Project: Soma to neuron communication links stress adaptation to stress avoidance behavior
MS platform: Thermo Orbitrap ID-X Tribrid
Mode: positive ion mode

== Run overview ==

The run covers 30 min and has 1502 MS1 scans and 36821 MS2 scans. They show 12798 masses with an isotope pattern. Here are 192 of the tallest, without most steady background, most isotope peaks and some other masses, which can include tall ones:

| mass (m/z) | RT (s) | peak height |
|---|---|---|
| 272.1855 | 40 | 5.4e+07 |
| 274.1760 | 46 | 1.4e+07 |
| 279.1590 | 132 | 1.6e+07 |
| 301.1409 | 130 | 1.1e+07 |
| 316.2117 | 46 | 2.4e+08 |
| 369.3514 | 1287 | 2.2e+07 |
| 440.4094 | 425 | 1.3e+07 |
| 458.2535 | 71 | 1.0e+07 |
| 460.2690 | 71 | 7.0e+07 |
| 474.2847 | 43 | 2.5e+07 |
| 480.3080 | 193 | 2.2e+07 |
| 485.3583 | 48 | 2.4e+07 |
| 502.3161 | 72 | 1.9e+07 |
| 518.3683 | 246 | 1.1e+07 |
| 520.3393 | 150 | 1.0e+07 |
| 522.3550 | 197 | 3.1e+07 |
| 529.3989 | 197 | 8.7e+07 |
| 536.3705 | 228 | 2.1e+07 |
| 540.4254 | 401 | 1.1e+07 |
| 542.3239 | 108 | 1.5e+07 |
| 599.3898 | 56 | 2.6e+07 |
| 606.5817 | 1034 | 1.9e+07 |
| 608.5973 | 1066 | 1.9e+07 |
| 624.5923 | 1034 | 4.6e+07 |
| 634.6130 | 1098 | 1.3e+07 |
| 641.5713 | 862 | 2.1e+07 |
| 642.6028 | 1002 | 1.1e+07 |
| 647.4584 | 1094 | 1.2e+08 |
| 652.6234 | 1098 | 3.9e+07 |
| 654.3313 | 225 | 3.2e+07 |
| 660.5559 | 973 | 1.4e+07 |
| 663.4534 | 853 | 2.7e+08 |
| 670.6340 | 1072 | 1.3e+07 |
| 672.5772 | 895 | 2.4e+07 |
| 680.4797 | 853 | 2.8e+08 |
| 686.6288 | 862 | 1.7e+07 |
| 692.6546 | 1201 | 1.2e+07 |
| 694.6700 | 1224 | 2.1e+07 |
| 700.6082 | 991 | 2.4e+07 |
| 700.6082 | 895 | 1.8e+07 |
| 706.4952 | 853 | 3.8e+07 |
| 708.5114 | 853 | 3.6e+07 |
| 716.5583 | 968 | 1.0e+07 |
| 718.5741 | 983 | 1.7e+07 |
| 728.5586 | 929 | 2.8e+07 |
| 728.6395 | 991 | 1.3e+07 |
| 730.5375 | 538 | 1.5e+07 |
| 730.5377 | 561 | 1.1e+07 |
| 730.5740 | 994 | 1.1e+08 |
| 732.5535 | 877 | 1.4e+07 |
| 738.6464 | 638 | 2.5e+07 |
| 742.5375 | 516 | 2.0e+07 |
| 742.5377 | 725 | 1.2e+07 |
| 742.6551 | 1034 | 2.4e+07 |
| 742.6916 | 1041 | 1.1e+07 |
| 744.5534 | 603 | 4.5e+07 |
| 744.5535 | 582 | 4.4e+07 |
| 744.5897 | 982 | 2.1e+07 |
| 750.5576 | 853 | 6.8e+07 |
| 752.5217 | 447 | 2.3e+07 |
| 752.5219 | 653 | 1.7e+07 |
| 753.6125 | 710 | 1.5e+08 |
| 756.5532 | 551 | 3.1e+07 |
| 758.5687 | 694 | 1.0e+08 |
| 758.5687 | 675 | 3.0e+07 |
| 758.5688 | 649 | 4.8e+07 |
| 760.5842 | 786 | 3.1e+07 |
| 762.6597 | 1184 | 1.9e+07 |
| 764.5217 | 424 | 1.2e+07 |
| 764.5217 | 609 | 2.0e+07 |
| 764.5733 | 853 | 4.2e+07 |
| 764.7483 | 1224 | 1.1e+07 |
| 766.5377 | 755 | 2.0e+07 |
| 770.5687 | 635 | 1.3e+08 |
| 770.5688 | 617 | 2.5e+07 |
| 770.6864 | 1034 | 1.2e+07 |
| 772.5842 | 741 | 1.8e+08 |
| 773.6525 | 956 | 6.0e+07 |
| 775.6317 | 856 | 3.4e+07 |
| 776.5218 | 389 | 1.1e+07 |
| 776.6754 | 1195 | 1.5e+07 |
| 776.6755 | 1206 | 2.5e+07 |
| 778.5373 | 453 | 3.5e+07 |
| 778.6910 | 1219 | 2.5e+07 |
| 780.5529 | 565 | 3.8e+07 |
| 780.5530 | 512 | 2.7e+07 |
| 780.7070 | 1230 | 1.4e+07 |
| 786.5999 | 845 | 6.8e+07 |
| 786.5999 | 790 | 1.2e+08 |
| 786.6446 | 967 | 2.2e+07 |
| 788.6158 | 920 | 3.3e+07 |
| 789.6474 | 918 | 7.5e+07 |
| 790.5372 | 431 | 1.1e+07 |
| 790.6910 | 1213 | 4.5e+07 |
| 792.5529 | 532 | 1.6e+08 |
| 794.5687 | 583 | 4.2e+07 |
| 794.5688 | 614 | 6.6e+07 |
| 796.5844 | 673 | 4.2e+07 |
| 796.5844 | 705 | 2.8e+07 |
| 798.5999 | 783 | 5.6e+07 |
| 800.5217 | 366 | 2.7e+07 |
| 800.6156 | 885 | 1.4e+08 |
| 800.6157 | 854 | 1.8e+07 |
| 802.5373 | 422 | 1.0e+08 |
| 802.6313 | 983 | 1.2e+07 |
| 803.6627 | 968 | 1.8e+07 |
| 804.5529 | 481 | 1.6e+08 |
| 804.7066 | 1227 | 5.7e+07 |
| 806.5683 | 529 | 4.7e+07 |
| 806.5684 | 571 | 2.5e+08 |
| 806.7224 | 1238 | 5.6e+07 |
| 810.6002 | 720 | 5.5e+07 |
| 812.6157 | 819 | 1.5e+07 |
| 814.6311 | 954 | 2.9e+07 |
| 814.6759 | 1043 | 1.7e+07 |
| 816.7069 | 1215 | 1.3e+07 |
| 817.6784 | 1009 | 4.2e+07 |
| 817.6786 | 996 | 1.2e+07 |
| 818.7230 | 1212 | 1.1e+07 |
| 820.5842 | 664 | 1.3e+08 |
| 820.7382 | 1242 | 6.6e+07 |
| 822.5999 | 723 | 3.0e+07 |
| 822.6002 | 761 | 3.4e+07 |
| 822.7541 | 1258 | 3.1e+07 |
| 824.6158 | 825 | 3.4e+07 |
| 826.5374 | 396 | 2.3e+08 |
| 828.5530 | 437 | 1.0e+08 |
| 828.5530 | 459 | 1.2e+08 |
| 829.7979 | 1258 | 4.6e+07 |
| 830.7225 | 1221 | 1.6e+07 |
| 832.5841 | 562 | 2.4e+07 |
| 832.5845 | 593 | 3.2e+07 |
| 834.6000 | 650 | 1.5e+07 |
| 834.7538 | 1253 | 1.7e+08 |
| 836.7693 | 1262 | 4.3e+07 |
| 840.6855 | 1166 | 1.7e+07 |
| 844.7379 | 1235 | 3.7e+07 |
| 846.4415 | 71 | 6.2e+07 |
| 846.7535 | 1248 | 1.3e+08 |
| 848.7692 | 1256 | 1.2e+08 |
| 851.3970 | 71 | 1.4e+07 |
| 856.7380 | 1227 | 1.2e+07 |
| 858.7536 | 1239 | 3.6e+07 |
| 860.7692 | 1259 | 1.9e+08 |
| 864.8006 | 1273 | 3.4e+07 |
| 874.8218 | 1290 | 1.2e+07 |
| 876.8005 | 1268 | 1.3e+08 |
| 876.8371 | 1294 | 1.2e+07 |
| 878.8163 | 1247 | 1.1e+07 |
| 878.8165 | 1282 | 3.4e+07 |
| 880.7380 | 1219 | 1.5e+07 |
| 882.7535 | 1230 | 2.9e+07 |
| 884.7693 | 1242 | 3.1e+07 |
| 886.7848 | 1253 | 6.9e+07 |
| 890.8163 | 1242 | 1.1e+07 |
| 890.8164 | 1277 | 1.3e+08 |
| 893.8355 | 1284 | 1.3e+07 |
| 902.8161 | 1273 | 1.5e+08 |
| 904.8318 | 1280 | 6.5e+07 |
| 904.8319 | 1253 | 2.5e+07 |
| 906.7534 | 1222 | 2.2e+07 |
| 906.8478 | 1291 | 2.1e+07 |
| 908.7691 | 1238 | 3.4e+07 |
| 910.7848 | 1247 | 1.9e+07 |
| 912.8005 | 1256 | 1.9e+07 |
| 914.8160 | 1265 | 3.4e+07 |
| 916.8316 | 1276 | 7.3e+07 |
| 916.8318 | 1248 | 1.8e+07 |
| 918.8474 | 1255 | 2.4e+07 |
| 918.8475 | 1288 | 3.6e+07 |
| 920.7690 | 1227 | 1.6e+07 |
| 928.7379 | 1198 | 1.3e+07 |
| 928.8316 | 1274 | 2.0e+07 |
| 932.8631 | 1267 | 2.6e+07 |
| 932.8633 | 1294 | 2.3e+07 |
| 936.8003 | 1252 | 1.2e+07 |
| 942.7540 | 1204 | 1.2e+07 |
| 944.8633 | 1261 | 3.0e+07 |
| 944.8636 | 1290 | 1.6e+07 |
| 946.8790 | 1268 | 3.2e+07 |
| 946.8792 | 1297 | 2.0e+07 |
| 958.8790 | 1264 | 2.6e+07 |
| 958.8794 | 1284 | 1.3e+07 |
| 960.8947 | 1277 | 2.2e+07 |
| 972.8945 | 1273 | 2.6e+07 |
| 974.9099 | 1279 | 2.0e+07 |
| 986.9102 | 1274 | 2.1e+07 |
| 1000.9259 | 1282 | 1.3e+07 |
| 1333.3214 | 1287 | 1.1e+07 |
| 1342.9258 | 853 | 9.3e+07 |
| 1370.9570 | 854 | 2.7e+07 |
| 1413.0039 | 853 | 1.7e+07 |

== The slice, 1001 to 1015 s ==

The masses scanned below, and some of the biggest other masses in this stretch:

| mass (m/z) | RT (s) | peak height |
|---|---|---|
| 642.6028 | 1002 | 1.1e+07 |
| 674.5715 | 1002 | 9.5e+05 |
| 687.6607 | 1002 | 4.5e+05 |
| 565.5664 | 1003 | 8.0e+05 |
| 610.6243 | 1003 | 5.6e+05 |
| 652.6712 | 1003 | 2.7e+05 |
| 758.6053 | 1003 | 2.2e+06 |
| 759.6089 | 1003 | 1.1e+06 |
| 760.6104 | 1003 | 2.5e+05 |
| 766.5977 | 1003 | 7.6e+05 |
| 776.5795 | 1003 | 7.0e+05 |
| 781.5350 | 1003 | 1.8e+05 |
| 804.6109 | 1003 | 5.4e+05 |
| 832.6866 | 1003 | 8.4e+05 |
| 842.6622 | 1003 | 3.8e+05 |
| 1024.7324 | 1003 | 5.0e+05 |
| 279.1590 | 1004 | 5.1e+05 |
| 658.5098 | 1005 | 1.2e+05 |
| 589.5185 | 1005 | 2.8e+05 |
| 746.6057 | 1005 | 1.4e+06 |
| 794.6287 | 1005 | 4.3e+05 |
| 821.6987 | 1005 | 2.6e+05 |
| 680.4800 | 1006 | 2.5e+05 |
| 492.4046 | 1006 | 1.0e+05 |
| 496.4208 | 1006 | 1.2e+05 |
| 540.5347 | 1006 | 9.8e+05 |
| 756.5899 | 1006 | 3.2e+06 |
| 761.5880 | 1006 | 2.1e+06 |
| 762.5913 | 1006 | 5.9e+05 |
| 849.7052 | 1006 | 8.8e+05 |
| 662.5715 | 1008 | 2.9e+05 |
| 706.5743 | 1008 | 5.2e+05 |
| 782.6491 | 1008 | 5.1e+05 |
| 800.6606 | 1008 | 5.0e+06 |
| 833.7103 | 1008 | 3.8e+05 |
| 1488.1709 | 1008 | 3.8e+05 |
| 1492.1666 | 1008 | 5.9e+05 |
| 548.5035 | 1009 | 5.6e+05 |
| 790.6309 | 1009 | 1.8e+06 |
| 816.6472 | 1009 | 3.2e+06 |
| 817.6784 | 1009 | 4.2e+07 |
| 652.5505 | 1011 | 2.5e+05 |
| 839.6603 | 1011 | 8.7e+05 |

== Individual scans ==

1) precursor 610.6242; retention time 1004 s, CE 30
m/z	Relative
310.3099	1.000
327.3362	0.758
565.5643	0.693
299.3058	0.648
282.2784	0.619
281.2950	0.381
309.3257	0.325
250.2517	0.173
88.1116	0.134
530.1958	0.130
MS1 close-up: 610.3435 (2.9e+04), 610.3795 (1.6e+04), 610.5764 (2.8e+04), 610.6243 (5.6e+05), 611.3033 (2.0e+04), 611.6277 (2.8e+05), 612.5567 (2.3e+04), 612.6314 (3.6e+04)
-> Tentative formulas, best first: C38H80N3O2+, score 0.90. The first would be C38H79N3O2 as [M+H]+. Assuming C38H80N3O2+: peaks explained: 565.5643 C36H73N2O2+, 327.3362 C20H43N2O+, 310.3099 C20H40NO+.

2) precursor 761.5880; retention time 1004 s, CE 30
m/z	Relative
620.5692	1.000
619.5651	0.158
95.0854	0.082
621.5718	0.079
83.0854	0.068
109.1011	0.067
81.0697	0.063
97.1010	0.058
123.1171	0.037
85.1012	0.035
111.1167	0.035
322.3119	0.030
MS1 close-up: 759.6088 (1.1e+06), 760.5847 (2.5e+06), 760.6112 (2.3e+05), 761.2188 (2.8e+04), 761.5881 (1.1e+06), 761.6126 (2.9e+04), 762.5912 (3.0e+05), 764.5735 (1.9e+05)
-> Precursor loses C2H8NO4P to 620.5692. The ion is C42H83NO8P+. The selected precursor is its M+1 isotope peak.

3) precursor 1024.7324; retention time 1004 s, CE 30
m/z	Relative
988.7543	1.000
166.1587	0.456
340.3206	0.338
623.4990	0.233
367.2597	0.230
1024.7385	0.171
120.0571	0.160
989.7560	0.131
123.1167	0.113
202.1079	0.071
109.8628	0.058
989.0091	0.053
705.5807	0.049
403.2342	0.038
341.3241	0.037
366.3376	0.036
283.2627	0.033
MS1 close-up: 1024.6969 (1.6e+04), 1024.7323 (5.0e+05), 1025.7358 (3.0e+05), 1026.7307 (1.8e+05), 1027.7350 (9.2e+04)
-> Precursor loses HCl to 988.7543. By mass alone: 166.1587 C11H20N+, 123.1167 C9H15+.

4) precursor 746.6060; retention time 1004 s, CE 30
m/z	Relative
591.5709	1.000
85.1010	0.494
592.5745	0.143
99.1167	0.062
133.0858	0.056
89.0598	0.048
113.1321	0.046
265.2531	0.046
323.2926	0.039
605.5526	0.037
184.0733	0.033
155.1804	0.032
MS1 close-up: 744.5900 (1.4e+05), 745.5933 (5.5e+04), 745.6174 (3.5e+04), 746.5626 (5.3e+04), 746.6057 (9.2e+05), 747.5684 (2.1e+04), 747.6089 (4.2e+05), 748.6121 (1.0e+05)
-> Best ion formula, uncertain: C42H85NO7P+. Estimated probability 0.55.

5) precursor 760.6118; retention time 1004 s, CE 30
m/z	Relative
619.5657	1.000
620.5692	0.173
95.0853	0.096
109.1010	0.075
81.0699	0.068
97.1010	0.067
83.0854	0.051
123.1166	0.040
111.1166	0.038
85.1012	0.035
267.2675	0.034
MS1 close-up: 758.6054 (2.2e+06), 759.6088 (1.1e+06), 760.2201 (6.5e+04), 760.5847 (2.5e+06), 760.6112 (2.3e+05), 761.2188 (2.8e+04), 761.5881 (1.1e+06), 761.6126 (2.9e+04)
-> By mass alone: 109.1010 C8H13+, 97.1010 C7H13+, 95.0853 C7H11+, 83.0854 C6H11+, 81.0699 C6H9+. The spectrum may be mixed.

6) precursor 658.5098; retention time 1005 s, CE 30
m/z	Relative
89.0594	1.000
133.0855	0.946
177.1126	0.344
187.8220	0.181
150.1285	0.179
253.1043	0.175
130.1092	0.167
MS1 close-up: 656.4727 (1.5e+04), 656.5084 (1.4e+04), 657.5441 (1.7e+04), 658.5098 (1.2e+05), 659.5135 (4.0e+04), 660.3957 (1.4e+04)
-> Peaks explained: 177.1126 C8H17O4+, 133.0855 C6H13O3+, 89.0594 C4H9O2+. C33H72NO11+; most likely C33H68O11 as [M+NH4]+. No structure assigned. Estimated probability 0.82. Class: Organooxygen compounds.
Possible structures for C33H68O11 [M+NH4]+ (probability): C13-Alcohol-10-ethoxylate, CCCCCCCCCCCCCOCCOCCOCCOCCOCCOCCOCCOCCOCCOCCO 0.22; other 0.78

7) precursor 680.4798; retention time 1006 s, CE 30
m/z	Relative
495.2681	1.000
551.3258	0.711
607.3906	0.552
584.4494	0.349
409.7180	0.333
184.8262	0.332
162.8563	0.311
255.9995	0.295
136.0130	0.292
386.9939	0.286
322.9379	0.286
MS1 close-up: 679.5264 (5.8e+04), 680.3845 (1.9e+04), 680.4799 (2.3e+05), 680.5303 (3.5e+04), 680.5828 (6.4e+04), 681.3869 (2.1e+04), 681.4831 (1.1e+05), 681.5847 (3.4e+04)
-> Best ion formula, uncertain: C42H67NO4P+. A better scan would help confirm this.

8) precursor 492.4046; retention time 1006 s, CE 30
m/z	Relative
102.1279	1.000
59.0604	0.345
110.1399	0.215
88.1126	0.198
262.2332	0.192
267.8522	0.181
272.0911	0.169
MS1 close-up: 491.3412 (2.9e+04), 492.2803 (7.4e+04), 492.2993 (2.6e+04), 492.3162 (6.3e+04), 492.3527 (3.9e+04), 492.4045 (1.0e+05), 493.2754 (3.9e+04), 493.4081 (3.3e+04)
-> Best ion formula, uncertain: C30H54NO4+. A better scan would help confirm this. Estimated probability 0.82. The spectrum may be mixed.

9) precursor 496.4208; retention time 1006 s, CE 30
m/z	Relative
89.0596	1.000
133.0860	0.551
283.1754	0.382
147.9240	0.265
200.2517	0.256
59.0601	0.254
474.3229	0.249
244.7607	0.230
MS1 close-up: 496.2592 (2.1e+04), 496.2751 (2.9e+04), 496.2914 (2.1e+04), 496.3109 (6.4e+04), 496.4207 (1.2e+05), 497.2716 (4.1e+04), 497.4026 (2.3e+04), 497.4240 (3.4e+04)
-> C26H58NO7+; most likely C26H54O7 as [M+NH4]+. No structure assigned. A better scan would help confirm this. Estimated probability 0.90. The spectrum may be mixed.
Possible structures for C26H54O7 [M+NH4]+ (probability): 3,6,9,12,15,18-Hexaoxadotriacontan-1-ol, CCCCCCCCCCCCCCOCCOCCOCCOCCOCCOCCO 0.34; other 0.66

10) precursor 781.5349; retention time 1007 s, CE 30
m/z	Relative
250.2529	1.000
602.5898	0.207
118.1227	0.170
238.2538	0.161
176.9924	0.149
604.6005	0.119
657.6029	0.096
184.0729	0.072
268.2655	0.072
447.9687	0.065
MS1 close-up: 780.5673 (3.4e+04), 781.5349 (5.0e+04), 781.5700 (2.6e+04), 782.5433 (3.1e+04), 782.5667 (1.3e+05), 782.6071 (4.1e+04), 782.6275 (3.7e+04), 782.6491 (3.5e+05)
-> The ion is C42H79NaO9P+. This ion alone may not settle the call. Some main peaks are unassigned, so the spectrum may be mixed.

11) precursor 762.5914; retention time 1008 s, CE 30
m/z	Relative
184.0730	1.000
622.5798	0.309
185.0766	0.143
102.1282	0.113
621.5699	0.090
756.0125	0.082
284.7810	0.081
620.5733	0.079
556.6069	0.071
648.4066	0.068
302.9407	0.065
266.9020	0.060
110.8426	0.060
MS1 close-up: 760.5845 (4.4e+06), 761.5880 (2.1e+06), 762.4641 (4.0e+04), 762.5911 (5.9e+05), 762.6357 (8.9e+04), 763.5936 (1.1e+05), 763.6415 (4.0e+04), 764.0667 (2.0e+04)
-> Best ion formula, uncertain: C42H83NO8P+. The selected precursor is its M+2 isotope peak. Estimated probability 0.79.

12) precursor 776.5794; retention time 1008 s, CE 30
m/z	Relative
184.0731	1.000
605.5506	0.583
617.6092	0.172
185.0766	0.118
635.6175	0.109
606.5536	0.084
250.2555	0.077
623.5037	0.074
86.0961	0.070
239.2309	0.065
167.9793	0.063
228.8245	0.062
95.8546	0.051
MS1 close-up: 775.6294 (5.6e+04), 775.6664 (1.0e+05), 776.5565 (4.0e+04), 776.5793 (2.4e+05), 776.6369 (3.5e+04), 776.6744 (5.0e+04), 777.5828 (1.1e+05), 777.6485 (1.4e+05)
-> Likely the lipid PS O-36:1 (C42H82NO9P, [M+H]+). A better scan would help confirm this. Estimated probability 0.89.

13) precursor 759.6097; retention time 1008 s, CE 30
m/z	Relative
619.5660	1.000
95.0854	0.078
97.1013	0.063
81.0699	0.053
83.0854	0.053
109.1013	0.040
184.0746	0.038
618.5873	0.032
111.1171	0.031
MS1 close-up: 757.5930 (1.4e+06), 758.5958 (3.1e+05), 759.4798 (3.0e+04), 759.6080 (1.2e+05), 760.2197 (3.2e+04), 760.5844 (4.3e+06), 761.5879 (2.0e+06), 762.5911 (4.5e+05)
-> Best ion formula, uncertain: C43H85NO7P+. The selected precursor is its M+1 isotope peak. Estimated probability 0.59.

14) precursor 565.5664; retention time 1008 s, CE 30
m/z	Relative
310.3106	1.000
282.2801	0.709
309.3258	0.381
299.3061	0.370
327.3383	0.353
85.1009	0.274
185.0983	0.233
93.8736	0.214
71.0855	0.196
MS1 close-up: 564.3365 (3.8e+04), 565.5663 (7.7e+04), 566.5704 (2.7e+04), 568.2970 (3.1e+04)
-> Fragments: 310.3106 C20H40NO+, 309.3258 C20H41N2+. [M+H]+ of C36H72N2O2; probably N-[2-(hexadecanoylamino)ethyl]octadecanamide, CCCCCCCCCCCCCCCCCC(=O)NCCNC(=O)CCCCCCCCCCCCCCC or a near isomer.

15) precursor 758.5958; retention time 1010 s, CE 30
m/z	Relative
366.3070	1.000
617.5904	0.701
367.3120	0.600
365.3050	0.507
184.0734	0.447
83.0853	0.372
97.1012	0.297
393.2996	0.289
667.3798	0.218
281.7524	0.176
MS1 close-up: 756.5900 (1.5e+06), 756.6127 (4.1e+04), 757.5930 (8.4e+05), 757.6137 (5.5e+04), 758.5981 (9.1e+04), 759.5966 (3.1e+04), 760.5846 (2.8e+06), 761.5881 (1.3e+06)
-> Best ion formula, uncertain: C43H83NO7P+. The selected precursor is its M+2 isotope peak. Estimated probability 0.59.

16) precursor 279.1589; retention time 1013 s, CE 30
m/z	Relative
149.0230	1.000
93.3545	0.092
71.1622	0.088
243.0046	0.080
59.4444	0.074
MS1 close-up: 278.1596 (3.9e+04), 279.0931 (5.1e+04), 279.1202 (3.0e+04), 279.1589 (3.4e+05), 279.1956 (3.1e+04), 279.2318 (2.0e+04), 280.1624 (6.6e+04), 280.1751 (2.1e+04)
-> The ion is C16H23O4+. Estimated probability 0.98. Class: Benzene and substituted derivatives. A better scan would help confirm this.
Possible structures for C16H22O4 [M+H]+ (probability): MEHP, CCCCC(CC)COC(=O)c1ccccc1C(=O)O 0.23; Octyl hydrogen phthalate, CCCCCCCCOC(=O)c1ccccc1C(=O)O 0.05; Dibutyl phthalate, CCCCOC(=O)c1ccccc1C(=O)OCCCC 0.04; Diisobutyl phthalate, CC(C)COC(=O)c1ccccc1C(=O)OCC(C)C 0.03; other 0.65

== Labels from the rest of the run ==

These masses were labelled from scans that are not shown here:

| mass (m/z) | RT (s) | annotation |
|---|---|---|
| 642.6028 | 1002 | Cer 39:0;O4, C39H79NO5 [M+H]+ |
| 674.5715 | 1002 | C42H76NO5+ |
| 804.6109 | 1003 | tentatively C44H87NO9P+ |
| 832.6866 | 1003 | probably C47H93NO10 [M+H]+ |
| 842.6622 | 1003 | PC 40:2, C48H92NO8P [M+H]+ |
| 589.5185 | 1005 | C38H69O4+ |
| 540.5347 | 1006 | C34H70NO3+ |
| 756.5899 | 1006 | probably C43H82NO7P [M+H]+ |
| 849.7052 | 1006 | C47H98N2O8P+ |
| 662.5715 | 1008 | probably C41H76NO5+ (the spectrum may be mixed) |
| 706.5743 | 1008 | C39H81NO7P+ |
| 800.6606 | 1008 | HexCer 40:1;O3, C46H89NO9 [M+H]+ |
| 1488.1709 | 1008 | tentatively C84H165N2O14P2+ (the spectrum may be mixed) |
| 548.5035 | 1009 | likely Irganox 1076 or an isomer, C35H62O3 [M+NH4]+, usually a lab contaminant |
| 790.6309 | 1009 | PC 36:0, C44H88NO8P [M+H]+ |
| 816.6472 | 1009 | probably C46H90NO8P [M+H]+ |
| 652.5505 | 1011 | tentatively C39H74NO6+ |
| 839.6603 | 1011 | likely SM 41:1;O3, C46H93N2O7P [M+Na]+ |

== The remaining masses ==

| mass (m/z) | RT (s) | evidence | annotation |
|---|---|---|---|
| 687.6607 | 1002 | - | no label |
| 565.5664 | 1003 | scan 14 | likely N-[2-(hexadecanoylamino)ethyl]octadecanamide or an isomer, C36H72N2O2 [M+H]+, usually a lab contaminant |
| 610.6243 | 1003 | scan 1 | no label |
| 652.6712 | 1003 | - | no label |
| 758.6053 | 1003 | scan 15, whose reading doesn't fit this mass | no label |
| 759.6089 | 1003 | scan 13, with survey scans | probably an isotope peak of 758.6053 |
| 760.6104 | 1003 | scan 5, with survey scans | probably an isotope peak of 758.6053 |
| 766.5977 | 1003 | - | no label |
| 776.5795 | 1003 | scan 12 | likely PS O-36:1, C42H82NO9P [M+H]+ |
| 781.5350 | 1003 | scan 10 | probably C42H79NaO9P+ (the spectrum may be mixed) |
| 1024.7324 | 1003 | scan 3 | no label |
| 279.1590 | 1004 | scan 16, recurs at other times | probably C16H23O4+ (perhaps background, or a peak's tail) |
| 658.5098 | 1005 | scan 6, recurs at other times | probably C33H68O11 [M+NH4]+ (perhaps background, or a peak's tail) |
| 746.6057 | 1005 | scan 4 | tentatively C42H85NO7P+ |
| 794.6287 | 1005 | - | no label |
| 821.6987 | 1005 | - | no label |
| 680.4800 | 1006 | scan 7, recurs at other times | tentatively C42H67NO4P+ (perhaps background, or a peak's tail) |
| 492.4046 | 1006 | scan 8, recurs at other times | tentatively C30H54NO4+ (the spectrum may be mixed) (perhaps background, or a peak's tail) |
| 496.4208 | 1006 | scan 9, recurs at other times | probably C26H54O7 [M+NH4]+ (the spectrum may be mixed) (perhaps background, or a peak's tail) |
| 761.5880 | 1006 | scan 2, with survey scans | probably an isotope peak of 760.5845 |
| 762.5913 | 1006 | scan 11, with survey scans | probably an isotope peak of 760.5845 |
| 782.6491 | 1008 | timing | probably [M+H-H2O]+ of the molecule that gives 800.6606 (HexCer 40:1;O3) |
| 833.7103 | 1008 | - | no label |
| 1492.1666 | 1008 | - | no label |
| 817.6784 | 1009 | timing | probably [M+H]+ of the molecule that gives 839.6603 (likely SM 41:1;O3) |

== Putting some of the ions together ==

- At 1008 s, 2 masses probably come from one molecule, HexCer 40:1;O3 (C46H89NO9): 800.6606 [M+H]+ and 782.6491 [M+H-H2O]+.
- At 1011 s, 2 masses probably come from one molecule, likely SM 41:1;O3 (C46H93N2O7P): 839.6603 [M+Na]+ and 817.6784 [M+H]+.